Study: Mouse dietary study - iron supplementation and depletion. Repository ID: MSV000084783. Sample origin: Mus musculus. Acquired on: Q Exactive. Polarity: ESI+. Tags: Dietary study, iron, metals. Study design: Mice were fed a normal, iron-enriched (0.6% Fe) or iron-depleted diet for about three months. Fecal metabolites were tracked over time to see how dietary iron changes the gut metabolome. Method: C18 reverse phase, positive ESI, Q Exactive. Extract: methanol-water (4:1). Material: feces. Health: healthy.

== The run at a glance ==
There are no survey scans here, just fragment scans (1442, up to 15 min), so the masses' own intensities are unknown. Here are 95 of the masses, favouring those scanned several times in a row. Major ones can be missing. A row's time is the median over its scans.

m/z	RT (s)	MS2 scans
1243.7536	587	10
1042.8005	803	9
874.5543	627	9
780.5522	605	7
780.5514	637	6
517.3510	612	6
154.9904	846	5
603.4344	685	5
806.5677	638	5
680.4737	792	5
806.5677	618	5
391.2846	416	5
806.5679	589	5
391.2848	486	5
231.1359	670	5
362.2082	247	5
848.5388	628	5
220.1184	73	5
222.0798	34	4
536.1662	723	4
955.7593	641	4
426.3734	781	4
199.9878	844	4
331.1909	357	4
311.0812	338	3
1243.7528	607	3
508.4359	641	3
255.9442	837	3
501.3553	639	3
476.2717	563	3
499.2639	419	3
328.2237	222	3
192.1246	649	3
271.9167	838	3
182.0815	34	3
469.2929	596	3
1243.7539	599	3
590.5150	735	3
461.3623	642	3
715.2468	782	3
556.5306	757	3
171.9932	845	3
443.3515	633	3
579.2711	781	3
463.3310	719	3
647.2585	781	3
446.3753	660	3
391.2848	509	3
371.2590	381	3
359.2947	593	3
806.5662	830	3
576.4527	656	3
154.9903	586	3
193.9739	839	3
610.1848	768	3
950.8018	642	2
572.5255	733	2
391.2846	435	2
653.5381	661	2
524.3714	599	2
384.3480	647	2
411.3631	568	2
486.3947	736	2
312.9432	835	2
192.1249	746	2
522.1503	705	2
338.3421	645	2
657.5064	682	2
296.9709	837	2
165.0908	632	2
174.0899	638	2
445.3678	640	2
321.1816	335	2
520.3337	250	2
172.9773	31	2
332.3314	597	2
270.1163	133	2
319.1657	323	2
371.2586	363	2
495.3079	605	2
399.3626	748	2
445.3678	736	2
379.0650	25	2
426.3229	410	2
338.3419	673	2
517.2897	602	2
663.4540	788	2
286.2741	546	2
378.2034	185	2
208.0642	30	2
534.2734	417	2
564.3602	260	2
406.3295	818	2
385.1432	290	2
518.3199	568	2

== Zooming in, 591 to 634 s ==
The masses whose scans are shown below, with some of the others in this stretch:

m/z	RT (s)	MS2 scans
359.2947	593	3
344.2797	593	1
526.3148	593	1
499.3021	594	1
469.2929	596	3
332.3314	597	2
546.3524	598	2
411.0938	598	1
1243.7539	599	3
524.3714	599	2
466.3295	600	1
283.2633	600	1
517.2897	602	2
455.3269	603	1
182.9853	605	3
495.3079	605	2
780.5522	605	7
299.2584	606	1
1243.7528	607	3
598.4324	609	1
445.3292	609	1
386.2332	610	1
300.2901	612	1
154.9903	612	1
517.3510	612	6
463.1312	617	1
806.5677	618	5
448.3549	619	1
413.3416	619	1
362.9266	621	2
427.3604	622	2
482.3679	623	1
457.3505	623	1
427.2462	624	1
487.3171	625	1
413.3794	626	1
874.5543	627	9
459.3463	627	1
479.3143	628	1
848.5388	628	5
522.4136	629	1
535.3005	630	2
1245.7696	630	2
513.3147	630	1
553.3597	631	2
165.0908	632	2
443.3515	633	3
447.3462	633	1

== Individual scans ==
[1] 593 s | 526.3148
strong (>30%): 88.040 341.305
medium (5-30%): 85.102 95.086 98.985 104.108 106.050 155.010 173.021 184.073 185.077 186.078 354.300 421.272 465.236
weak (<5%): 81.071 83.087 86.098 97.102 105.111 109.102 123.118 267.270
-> A weak lead: LPS 18:0, C24H48NO9P, [M+H]+. (p = 0.90).
Peaks: 81.071: C6H9+ | 85.102: C6H13+ | 88.040: C3H6NO2+ | 95.086: C7H11+ | 97.102: C7H13+ | 98.985: H4O4P+ | 104.108: C5H14NO+ | 106.050: C3H8NO3+ | 109.102: C8H13+ | 155.010: C3H8O5P+ | 173.021: C3H10O6P+ | 184.073: C5H15NO4P+ | 341.305: C21H41O3+ (loss of C3H8NO6P) | 354.300: C21H40NO3+ (loss of C3H9O6P) | 421.272: C21H42O6P+ (loss of C3H7NO3)

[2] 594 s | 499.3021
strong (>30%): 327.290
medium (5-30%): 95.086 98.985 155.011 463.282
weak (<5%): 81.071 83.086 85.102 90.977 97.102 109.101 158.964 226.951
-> A weak lead: LPG 17:0, C23H47O9P, [M+H]+. (p = 0.93).
Peaks: 81.071: C6H9+ | 95.086: C7H11+ | 97.102: C7H13+ | 98.985: H4O4P+ | 155.011: C3H8O5P+ | 327.290: C20H39O3+ (loss of C3H9O6P) | 463.282: C23H44O7P+ (loss of 2 H2O)

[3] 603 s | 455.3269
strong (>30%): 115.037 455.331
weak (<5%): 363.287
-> Candidate ion formulas, none certain: C24H49NaO4P+ 0.11.

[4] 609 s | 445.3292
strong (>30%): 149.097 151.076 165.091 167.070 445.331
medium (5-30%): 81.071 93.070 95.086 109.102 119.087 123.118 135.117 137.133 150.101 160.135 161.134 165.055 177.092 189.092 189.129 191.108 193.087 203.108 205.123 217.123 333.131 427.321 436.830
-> Neutral losses: H2O to 427.321. By mass alone: 161.134 C12H17+, 149.097 C10H13O+, 137.133 C10H17+, 135.117 C10H15+, 123.118 C9H15+, 109.102 C8H13+, 95.086 C7H11+, 93.070 C7H9+. Candidate ion formulas, none certain: C26H46NaO4+ 0.18; C23H45N2O6+ 0.12.

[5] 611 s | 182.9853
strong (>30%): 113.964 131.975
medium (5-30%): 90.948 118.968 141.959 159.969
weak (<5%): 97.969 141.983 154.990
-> Reads as inorganic or metal-containing ion. (p = 0.80)

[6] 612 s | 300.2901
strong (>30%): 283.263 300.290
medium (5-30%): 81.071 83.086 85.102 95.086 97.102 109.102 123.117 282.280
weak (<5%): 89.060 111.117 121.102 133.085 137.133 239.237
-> [M+H]+ of C18H37NO2; probably Palmitoylethanolamide, CCCCCCCCCCCCCCCC(=O)NCCO or a near isomer. (p = 0.76).
Peaks: 81.071: C6H9+ | 83.086: C6H11+ | 85.102: C6H13+ | 95.086: C7H11+ | 97.102: C7H13+ | 109.102: C8H13+ | 123.117: C9H15+ | 239.237: C16H31O+ (loss of C2H7NO) | 282.280: C18H36NO+ (loss of H2O) | 283.263: C18H35O2+ (loss of NH3) | 300.290: precursor

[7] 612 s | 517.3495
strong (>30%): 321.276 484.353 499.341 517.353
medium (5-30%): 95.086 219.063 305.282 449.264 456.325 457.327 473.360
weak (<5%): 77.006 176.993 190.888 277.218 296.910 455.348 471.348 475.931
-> C29H50NaO6+; most likely C29H50O6 as [M+Na]+. No structure assigned. (p = 0.74).
Peaks: 95.086: C7H11+ | 219.063: C10H12NaO4+ | 277.218: C18H29O2+ | 305.282: C19H38NaO+ | 321.276: C19H38NaO2+ (loss of C10H12O4) | 471.348: C28H48NaO4+ (loss of CH2O2) | 499.341: C29H48NaO5+ (loss of H2O) | 517.353: precursor

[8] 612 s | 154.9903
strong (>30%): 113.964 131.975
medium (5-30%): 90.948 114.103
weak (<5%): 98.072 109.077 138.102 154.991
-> Reads as inorganic or metal-containing ion. (p = 0.80)

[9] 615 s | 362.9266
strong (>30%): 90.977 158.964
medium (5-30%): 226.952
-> Reads as salt cluster ion. (p = 0.94)

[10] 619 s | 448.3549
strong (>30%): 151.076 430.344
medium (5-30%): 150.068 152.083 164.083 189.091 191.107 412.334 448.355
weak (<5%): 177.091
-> Neutral losses: H2O to 430.344, 2 H2O to 412.334. Candidate ion formulas, none certain: C26H46N3O3+ 0.76. Top candidate: [M+H]+ of C26H45N3O3. Under C26H46N3O3+: peaks explained: 430.344 C26H44N3O2+, 412.334 C26H42N3O+, 191.107 C12H15O2+, 189.091 C12H13O2+, 151.076 C9H11O2+.

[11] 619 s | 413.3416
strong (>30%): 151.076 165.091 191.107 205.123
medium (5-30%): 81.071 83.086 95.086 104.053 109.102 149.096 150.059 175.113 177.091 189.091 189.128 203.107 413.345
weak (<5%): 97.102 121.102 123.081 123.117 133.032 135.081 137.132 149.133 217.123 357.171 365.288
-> Tentatively CC(C)=CCCC(C)CCCC(C)=CCCC1(C)CCc2cc(O)c(C)c(C)c2O1 or a related isomer (C28H44O2, [M+H]+). (p = 0.52). Class: Prenol lipids.
Candidates for C28H44O2 [M+H]+, with the chance of each: CC(C)=CCCC(C)CCCC(C)=CCCC1(C)CCc2cc(O)c(C)c(C)c2O1, p=0.37 | CC(=CCCC1(C)CCc2c(C)c(O)cc(C)c2O1)CCC=C(C)CCCC(C)C, p=0.20 | C=CC(C(C)CCC=C(C)CCCC(C)C)C1(C)CCc2c(C)c(O)cc(C)c2O1, p=0.03 | something else, p=0.40
Peaks: 81.071: C6H9+ | 83.086: C6H11+ | 95.086: C7H11+ | 97.102: C7H13+ | 109.102: C8H13+ | 121.102: C9H13+ | 123.117: C9H15+ | 135.081: C9H11O+ | 149.096: C10H13O+ | 151.076: C9H11O2+ | 165.091: C10H13O2+ | 175.113: C12H15O+ | 177.091: C11H13O2+ | 189.091: C12H13O2+ | 189.128: C13H17O+ | 191.107: C12H15O2+ | 203.107: C13H15O2+ | 205.123: C13H17O2+ | 413.345: precursor

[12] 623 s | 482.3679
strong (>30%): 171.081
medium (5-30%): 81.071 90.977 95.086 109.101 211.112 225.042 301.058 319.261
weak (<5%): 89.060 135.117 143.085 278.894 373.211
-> By mass alone: 109.101 C8H13+, 95.086 C7H11+, 81.071 C6H9+. Candidate ion formulas, none certain: C24H52NO8+ 0.11; C28H52NO3S+ 0.11.

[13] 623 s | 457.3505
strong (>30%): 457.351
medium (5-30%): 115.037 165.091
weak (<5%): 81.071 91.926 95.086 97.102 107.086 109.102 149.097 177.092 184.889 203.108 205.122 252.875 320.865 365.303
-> By mass alone: 149.097 C10H13O+, 95.086 C7H11+.

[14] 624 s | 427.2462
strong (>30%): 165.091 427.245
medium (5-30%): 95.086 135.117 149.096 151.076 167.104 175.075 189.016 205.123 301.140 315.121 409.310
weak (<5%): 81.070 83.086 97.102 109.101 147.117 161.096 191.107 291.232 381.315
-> C24H36NaO5+; most likely C24H36O5 as [M+Na]+. No structure assigned. (p = 0.88). Class: Benzene and substituted derivatives. This scan alone may not settle the call.
Candidates for C24H36O5 [M+Na]+, with the chance of each: CCCCC(CC)COC(=O)c1ccccc1C(=O)OCC(CC)CCC(C)=O (in silico), p=0.07 | 2-O-octanoyl 1-O-octyl benzene-1,2-dicarboxylate, CCCCCCCCOC(=O)c1ccccc1C(=O)OC(=O)CCCCCCC, p=0.04 | something else, p=0.89
Peaks: 81.070: C6H9+ | 95.086: C7H11+ | 109.101: C8H13+ | 135.117: C10H15+ | 149.096: C10H13O+ | 151.076: C9H11O2+ | 165.091: C10H13O2+ | 167.104: C8H16NaO2+ | 175.075: C11H11O2+ | 189.016: C8H6NaO4+ | 191.107: C12H15O2+ | 205.123: C13H17O2+ | 315.121: C16H20NaO5+ (loss of C8H16) | 427.245: precursor

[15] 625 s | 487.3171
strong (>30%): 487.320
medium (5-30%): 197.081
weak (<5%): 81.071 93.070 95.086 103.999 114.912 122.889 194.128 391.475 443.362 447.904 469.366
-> Best ion formula, uncertain: C28H43N2O5+.

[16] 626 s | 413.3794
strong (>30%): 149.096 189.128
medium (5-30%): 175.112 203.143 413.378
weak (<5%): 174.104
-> Tentatively alpha-Tocopherol, Cc1c(C)c2c(c(C)c1O)CCC(C)(CCCC(C)CCCC(C)CCCC(C)C)O2 or a related isomer (C29H50O2, [M+H-H2O]+). (p = 0.62).
Peaks: 149.096: C10H13O+ | 175.112: C12H15O+ | 189.128: C13H17O+ | 203.143: C14H19O+ | 413.378: precursor

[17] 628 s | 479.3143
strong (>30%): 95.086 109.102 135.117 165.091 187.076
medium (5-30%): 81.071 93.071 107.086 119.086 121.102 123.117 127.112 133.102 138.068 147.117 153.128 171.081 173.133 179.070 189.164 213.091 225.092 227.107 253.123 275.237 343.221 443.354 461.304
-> Best ion formula, uncertain: C29H44NaO4+. Another ion of the same compound would help confirm this. (p = 0.62).
Peaks: 81.071: C6H9+ | 93.071: C7H9+ | 95.086: C7H11+ | 107.086: C8H11+ | 109.102: C8H13+ | 119.086: C9H11+ | 121.102: C9H13+ | 123.117: C9H15+ | 127.112: C8H15O+ | 133.102: C10H13+ | 135.117: C10H15+ | 138.068: C8H10O2+• | 147.117: C11H15+ | 153.128: C10H17O+ | 165.091: C10H13O2+ | 171.081: C12H11O+ | 173.133: C13H17+ | 179.070: C10H11O3+ | 187.076: C12H11O2+ | 189.164: C14H21+ | 213.091: C14H13O2+ | 225.092: C15H13O2+ | 227.107: C15H15O2+ | 253.123: C17H17O2+ | 275.237: C19H31O+ | 461.304: C29H42NaO3+ (loss of H2O)

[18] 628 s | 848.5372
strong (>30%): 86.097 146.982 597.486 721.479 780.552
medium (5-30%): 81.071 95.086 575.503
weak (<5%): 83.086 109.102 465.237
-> By mass alone: 95.086 C7H11+, 86.097 C5H12N+, 81.071 C6H9+. Commonly read as 86.097 (leucine or isoleucine immonium), though other structures fit.

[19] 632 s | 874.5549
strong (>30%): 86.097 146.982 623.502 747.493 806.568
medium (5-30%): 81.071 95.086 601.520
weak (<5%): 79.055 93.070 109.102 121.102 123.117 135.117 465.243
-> By mass alone: 95.086 C7H11+, 86.097 C5H12N+, 81.071 C6H9+. Commonly read as 86.097 (leucine or isoleucine immonium), though other structures fit.

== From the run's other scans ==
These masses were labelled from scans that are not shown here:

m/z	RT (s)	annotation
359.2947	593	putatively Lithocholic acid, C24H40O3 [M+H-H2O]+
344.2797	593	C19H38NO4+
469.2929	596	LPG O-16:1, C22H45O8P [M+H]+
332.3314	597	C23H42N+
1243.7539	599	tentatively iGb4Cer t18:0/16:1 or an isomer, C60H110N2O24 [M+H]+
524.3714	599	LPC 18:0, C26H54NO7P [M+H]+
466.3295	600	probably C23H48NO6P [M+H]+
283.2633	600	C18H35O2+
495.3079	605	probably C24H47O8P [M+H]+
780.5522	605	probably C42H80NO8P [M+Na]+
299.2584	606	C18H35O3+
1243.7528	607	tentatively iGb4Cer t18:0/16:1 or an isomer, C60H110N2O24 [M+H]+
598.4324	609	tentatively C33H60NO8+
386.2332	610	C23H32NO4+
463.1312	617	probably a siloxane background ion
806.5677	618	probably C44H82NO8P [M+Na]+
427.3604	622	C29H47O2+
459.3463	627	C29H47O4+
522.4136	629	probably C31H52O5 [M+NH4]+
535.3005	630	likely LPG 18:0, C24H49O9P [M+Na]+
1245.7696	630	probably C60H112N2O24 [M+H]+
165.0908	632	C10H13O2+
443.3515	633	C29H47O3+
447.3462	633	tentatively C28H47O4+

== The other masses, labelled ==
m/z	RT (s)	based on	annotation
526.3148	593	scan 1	tentatively LPS 18:0, C24H48NO9P [M+H]+
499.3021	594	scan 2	tentatively LPG 17:0, C23H47O9P [M+H]+
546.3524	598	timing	probably [M+Na]+ of the molecule that gives 524.3714 (LPC 18:0)
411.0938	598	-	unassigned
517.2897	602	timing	probably [M+Na]+ of the molecule that gives 495.3079 (C24H47O8P)
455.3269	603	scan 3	unassigned
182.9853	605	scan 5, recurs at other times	probably an inorganic or metal-containing ion (perhaps background, or a peak's tail)
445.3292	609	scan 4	unassigned
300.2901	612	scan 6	likely Palmitoylethanolamide or an isomer, C18H37NO2 [M+H]+
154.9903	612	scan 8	probably an inorganic or metal-containing ion
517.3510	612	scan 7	probably C29H50O6 [M+Na]+
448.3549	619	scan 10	unassigned
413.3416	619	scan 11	tentatively CC(C)=CCCC(C)CCCC(C)=CCCC1(C)CCc2cc(O)c(C)c(C)c2O1 or an isomer, C28H44O2 [M+H]+
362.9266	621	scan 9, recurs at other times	probably a salt cluster ion (perhaps background, or a peak's tail)
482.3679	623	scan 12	unassigned
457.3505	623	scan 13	unassigned
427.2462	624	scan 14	probably C24H36O5 [M+Na]+
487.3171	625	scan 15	tentatively C28H43N2O5+
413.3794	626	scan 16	tentatively alpha-Tocopherol or an isomer, C29H50O2 [M+H-H2O]+
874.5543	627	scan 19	unassigned
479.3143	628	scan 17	tentatively C29H44NaO4+
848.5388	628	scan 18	unassigned
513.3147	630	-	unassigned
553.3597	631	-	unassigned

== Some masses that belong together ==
- At 599 s, 2 masses probably come from one molecule, LPC 18:0 (C26H54NO7P): 524.3714 [M+H]+ and 546.3524 [M+Na]+.
- At 605 s, 2 masses probably come from one molecule, C24H47O8P: 495.3079 [M+H]+ and 517.2897 [M+Na]+.